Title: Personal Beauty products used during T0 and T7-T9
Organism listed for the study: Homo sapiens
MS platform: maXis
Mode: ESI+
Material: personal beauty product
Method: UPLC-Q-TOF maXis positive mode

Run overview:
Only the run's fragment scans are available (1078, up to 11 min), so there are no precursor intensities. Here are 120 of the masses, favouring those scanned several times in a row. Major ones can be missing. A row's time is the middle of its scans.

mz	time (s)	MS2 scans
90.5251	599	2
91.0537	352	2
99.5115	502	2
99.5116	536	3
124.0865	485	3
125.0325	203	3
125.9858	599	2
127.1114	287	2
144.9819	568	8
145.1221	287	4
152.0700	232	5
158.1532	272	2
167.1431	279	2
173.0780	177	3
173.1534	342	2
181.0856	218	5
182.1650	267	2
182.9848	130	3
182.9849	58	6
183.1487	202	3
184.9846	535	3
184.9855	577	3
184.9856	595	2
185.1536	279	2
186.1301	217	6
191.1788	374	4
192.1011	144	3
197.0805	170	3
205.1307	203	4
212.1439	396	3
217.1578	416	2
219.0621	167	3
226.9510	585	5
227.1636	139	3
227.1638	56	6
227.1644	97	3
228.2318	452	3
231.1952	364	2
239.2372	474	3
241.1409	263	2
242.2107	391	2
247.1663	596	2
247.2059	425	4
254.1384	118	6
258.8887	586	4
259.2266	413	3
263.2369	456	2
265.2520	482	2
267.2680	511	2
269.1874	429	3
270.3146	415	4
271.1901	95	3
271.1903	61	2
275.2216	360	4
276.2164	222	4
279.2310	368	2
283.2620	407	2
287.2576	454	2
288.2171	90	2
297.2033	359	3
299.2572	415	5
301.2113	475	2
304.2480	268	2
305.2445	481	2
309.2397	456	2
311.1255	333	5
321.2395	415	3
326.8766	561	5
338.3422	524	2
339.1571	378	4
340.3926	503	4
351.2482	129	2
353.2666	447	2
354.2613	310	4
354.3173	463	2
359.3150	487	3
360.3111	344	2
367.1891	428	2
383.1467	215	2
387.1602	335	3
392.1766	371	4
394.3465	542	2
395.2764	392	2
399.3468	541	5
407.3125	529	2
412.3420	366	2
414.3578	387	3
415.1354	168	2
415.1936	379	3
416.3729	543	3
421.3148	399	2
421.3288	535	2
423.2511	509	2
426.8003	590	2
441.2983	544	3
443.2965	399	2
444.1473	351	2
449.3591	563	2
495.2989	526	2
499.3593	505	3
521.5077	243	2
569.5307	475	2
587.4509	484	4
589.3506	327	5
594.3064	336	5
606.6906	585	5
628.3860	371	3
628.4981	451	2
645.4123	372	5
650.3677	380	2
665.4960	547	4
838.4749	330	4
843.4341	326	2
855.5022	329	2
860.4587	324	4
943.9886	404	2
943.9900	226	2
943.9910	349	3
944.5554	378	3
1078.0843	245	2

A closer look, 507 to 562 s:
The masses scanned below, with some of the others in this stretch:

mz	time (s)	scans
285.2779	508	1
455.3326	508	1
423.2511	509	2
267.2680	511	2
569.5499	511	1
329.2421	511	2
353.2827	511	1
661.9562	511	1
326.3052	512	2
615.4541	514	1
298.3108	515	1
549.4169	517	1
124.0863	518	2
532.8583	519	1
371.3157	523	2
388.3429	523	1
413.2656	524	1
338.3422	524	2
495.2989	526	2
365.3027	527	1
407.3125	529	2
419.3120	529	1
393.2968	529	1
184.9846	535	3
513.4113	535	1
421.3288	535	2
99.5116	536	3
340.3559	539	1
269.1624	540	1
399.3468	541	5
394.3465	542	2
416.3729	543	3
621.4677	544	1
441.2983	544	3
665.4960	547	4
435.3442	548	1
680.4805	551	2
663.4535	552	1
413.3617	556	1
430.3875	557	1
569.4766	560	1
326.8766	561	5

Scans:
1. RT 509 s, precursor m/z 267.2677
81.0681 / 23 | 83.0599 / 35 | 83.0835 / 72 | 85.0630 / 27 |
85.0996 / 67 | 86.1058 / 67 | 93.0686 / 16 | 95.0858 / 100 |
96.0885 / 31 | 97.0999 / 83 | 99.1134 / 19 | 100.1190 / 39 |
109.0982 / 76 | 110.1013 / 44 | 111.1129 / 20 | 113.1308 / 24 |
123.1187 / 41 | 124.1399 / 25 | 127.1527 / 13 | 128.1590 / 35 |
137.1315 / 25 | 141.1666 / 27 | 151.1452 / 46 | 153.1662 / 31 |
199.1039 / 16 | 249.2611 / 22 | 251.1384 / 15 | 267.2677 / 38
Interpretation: Peaks explained: 137.1315 C10H17+, 97.0999 C7H13+, 95.0858 C7H11+, 93.0686 C7H9+. Ion formula C18H35O+; adduct and structure open. Much of the strong signal is not assigned to this ion.

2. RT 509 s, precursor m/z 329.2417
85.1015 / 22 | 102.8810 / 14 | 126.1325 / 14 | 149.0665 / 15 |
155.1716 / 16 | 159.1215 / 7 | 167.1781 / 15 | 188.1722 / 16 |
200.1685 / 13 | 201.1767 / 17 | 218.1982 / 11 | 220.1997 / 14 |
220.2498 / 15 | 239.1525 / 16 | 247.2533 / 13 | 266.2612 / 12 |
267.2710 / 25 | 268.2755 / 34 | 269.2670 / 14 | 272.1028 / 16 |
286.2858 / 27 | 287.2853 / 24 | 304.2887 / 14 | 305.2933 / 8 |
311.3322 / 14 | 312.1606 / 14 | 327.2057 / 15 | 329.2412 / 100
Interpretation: Low-mass fragments fit 167.1781 C12H23+, 85.1015 C6H13+. Formula: undetermined. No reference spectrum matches.

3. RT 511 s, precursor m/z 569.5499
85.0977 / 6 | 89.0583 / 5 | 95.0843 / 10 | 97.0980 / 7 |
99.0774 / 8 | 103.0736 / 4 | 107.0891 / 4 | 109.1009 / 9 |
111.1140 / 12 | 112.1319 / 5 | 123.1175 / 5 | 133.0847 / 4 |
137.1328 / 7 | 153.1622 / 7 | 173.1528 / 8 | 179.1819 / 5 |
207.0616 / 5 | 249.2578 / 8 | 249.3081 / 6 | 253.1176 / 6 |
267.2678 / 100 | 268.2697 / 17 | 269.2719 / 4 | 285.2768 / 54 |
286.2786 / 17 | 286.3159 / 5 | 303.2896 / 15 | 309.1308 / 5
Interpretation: Ion formula C36H73O4+; adduct and structure open.

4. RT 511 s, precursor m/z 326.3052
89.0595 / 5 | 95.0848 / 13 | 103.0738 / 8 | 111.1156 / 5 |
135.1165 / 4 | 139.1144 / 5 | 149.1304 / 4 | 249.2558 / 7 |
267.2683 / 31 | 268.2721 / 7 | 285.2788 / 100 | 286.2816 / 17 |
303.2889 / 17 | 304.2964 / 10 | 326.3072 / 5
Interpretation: Ion formula C20H40NO2+; adduct and structure open.

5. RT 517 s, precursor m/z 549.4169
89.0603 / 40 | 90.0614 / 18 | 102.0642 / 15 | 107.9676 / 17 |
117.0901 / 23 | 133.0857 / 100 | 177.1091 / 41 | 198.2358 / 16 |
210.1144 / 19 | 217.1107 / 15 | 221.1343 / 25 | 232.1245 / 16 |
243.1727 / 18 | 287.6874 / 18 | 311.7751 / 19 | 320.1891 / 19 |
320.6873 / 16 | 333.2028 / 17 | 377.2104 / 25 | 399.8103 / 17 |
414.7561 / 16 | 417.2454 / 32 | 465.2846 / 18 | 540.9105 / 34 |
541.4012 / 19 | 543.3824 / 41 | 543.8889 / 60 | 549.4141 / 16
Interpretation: Tentative composition C31H58NaO6+. Another ion of the same compound would help confirm this. Much of the strong signal is not assigned to this ion.

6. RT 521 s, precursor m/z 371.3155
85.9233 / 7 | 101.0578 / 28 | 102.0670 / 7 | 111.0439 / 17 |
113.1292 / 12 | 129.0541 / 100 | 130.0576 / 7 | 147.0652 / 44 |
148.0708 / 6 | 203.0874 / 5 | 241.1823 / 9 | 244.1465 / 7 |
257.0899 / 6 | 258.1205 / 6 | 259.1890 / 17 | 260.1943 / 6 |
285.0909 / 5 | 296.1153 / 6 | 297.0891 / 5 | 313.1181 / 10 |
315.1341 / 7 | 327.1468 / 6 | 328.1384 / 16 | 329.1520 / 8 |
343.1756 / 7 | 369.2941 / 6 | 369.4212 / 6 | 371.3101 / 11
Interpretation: Tentative composition C22H43O4+. A better scan would help confirm this.

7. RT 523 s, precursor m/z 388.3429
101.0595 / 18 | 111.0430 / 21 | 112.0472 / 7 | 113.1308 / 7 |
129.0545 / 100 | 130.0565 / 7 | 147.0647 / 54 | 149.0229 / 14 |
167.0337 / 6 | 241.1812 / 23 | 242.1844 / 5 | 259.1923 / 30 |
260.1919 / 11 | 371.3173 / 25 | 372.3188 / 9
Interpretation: Losses from the precursor: NH3 to 371.3173. Fragment formulas: 147.0647 C6H11O4+, 129.0545 C6H9O3+. [M+NH4]+ of C22H42O4, probably Di(2-ethylhexyl) adipate, CCCCC(CC)COC(=O)CCCCC(=O)OCC(CC)CCCC.
Chance of each structure for C22H42O4 [M+NH4]+: Di(2-ethylhexyl) adipate, CCCCC(CC)COC(=O)CCCCC(=O)OCC(CC)CCCC (0.71); Dioctyl adipate, CCCCCCCCOC(=O)CCCCC(=O)OCCCCCCCC (0.13); bis(6-methylheptyl) hexanedioate, CC(C)CCCCCOC(=O)CCCCC(=O)OCCCCCC(C)C (0.03); bis(2,2,4-trimethylpentyl) hexanedioate, CC(C)CC(C)(C)COC(=O)CCCCC(=O)OCC(C)(C)CC(C)C (0.03); something else (0.10)

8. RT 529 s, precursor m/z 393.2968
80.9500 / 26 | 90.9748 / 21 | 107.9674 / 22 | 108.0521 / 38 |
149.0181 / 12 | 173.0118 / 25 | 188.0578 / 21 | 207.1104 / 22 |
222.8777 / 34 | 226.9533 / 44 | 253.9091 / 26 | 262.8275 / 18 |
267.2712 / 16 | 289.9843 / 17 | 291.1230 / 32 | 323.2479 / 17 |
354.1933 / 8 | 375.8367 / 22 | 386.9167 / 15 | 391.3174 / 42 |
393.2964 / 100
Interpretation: Tentative composition C22H42NaO4+. Another ion of the same compound would help confirm this. Much of the strong signal is not assigned to this ion.

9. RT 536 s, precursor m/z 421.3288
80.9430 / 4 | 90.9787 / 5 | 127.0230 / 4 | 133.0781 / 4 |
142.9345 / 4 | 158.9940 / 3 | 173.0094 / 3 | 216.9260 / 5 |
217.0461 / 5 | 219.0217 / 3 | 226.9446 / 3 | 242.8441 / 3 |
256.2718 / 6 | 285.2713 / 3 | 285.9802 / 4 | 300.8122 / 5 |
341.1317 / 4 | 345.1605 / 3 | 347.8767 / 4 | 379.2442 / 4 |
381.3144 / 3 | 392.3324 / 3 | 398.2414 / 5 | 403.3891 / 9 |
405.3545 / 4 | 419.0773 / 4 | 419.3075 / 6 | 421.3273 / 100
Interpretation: Tentative composition C24H46NaO4+. Another ion of the same compound would help confirm this.

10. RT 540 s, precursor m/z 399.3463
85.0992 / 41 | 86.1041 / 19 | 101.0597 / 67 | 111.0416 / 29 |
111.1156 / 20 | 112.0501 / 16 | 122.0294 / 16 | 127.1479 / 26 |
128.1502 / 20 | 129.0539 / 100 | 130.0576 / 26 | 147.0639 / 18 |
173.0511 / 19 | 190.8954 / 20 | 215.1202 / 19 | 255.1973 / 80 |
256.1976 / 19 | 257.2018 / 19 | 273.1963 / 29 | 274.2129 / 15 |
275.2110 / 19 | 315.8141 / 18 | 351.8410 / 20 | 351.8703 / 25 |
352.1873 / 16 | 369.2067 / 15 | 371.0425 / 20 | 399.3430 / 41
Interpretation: Tentative composition C24H47O4+. Much of the strong signal is not assigned to this ion.

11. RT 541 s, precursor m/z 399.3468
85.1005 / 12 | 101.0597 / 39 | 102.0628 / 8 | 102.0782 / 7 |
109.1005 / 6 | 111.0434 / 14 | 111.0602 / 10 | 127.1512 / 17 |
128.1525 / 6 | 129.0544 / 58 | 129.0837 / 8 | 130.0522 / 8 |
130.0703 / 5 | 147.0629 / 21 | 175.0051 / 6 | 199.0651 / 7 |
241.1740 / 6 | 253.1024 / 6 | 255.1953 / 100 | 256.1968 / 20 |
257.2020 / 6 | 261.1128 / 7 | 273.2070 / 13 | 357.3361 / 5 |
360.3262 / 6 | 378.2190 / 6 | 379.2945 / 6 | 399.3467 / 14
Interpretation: Ion formula C24H47O4+; adduct and structure open. Likely class: Fatty Acyls.
Chance of each structure for C24H46O4 [M+H]+: bis(7-methyloctyl) hexanedioate, CC(C)CCCCCCOC(=O)CCCCC(=O)OCCCCCCC(C)C (0.08); bis(2-methyloctan-2-yl) hexanedioate, CCCCCCC(C)(C)OC(=O)CCCCC(=O)OC(C)(C)CCCCCC (0.05); bis(2,2-dimethylheptyl) hexanedioate, CCCCCC(C)(C)COC(=O)CCCCC(=O)OCC(C)(C)CCCCC (0.04); bis(3,5,5-trimethylhexyl) hexanedioate, CC(CCOC(=O)CCCCC(=O)OCCC(C)CC(C)(C)C)CC(C)(C)C (0.03); something else (0.80)

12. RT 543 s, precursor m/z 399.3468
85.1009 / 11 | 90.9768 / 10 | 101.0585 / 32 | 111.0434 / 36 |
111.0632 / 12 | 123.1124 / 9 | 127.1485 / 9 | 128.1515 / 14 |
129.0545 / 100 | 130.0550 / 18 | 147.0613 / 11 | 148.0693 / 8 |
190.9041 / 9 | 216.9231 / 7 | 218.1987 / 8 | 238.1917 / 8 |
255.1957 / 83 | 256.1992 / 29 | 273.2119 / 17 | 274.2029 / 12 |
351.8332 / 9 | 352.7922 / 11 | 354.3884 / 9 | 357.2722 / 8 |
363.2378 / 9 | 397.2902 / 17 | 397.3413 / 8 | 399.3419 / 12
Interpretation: Fragment formulas: 255.1957 C15H27O3+, 129.0545 C6H9O3+, 111.0434 C6H7O2+. Ion formula C24H47O4+; adduct and structure open. Likely class: Fatty Acyls.

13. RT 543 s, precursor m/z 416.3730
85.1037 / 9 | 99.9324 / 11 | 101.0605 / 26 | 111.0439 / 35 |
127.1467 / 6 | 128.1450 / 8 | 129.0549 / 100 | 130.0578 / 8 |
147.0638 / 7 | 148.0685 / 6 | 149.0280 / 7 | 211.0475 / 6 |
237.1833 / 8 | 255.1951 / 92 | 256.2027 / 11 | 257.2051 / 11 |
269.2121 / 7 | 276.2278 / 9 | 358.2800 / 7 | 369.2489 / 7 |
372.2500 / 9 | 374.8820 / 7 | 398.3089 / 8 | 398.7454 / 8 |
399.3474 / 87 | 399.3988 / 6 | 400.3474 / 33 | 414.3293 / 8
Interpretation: Losses from the precursor: NH3 to 399.3474. Fragments: 399.3474 C24H47O4+, 147.0638 C6H11O4+, 129.0549 C6H9O3+, 127.1467 C9H19+, 111.0439 C6H7O2+, 101.0605 C5H9O2+. Tentative composition C24H50NO4+. Likely class: Fatty Acyls.

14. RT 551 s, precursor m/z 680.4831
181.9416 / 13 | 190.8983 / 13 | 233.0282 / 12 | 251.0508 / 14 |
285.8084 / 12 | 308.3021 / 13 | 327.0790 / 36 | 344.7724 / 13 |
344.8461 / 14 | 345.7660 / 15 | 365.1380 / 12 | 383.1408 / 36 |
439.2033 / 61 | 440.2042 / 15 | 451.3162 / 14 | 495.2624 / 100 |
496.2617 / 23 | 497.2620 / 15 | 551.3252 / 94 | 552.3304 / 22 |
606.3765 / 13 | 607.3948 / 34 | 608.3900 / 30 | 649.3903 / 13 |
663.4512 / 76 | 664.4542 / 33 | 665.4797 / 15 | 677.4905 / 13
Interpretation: Ion formula C42H67NO4P+; adduct and structure open.

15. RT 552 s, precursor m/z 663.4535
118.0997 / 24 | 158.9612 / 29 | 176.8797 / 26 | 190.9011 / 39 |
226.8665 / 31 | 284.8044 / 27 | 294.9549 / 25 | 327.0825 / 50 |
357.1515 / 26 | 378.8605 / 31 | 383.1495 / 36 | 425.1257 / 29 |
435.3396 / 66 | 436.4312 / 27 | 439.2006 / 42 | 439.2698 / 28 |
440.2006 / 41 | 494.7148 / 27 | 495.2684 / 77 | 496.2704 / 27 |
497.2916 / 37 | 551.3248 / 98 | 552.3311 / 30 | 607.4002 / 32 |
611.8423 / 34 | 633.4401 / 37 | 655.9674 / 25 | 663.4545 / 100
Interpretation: Losses from the precursor: CH2O to 633.4401. Fragments: 551.3248 C34H48O4P+, 495.2684 C30H40O4P+, 439.2006 C26H32O4P+. [M+H]+ of C42H63O4P; a weak lead is Tris(2,4-di-tert-butylphenyl)phosphate, CC(C)(C)c1ccc(OP(=O)(Oc2ccc(C(C)(C)C)cc2C(C)(C)C)Oc2ccc(C(C)(C)C)cc2C(C)(C)C)c(C(C)(C)C)c1 or something close to it. Much of the strong signal is not assigned to this ion.

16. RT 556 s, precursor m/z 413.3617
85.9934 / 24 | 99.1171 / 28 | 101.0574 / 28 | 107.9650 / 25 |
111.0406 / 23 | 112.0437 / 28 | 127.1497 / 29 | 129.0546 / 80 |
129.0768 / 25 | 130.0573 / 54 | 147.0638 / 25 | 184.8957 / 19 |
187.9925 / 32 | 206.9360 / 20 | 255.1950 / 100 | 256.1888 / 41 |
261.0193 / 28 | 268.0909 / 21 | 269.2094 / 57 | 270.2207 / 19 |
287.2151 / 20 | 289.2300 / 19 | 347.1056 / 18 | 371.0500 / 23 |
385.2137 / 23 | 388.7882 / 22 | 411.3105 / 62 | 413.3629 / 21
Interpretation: Tentative composition C25H49O4+. Much of the strong signal is not assigned to this ion.

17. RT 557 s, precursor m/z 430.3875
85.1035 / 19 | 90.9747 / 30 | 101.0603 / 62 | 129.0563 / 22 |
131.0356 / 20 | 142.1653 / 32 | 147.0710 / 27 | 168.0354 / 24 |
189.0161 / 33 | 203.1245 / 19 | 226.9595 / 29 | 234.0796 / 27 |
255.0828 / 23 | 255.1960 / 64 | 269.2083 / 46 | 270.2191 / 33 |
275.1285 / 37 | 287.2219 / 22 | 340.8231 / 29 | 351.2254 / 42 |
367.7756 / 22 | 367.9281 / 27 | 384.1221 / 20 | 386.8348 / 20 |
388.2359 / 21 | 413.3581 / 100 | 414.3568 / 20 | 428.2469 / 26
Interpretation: Losses from the precursor: NH3 to 413.3581. Formula: undetermined. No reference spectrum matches.

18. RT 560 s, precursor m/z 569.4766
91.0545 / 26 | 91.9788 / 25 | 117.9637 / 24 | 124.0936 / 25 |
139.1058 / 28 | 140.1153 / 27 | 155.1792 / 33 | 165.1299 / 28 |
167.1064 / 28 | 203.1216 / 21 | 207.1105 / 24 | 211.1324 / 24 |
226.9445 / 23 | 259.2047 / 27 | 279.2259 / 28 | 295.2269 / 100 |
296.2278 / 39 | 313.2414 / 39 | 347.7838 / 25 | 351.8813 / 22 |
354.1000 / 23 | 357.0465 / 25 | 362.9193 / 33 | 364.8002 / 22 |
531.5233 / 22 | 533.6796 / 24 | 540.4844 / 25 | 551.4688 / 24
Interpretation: Low-mass fragments fit 155.1792 C11H23+, 91.0545 C7H7+. Often a marker: 91.0545 (benzyl or tropylium); isomers are possible. Formula: undetermined. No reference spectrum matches.

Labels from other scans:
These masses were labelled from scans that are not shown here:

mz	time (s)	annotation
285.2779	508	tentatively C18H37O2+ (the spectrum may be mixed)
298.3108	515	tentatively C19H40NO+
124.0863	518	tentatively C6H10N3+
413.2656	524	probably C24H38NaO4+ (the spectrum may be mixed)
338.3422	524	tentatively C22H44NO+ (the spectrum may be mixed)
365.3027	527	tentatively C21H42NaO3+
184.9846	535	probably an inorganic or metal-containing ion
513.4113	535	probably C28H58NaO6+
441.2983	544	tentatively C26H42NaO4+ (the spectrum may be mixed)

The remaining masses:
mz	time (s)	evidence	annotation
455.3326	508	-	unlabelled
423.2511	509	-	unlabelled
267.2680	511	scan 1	probably C18H35O+ (the spectrum may be mixed)
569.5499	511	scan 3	C36H73O4+
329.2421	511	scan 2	unlabelled
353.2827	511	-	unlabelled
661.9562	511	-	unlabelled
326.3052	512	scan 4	C20H40NO2+
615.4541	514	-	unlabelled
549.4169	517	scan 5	tentatively C31H58NaO6+ (the spectrum may be mixed)
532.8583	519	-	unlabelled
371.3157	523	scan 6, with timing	probably [M+H]+ of the molecule that gives 388.3429 (likely Di(2-ethylhexyl) adipate), usually a lab contaminant
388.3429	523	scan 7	likely Di(2-ethylhexyl) adipate, C22H42O4 [M+NH4]+, usually a lab contaminant
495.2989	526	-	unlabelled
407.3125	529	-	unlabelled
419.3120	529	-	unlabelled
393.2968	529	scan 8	tentatively C22H42NaO4+ (the spectrum may be mixed)
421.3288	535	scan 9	tentatively C24H46NaO4+
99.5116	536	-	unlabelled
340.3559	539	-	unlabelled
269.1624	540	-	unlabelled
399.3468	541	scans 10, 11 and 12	tentatively C24H47O4+ (the spectrum may be mixed)
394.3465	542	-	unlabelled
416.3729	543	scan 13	tentatively C24H50NO4+
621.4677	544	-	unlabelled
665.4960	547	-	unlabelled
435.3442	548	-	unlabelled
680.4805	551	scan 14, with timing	probably [M+NH4]+ of the molecule that gives 663.4535 (tentatively Tris(2,4-di-tert-butylphenyl)phosphate or an isomer), usually a lab contaminant
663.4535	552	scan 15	tentatively Tris(2,4-di-tert-butylphenyl)phosphate or an isomer, C42H63O4P [M+H]+ (the spectrum may be mixed), usually a lab contaminant
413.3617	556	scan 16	tentatively C25H49O4+ (the spectrum may be mixed)
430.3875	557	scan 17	unlabelled
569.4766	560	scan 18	unlabelled
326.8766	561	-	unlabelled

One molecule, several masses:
- At 523 s, 2 masses probably come from one molecule, likely Di(2-ethylhexyl) adipate (C22H42O4), usually a lab contaminant: 388.3429 [M+NH4]+ and 371.3157 [M+H]+.
- At 552 s, 2 masses probably come from one molecule, tentatively Tris(2,4-di-tert-butylphenyl)phosphate or an isomer (C42H63O4P), usually a lab contaminant: 663.4535 [M+H]+ and 680.4805 [M+NH4]+.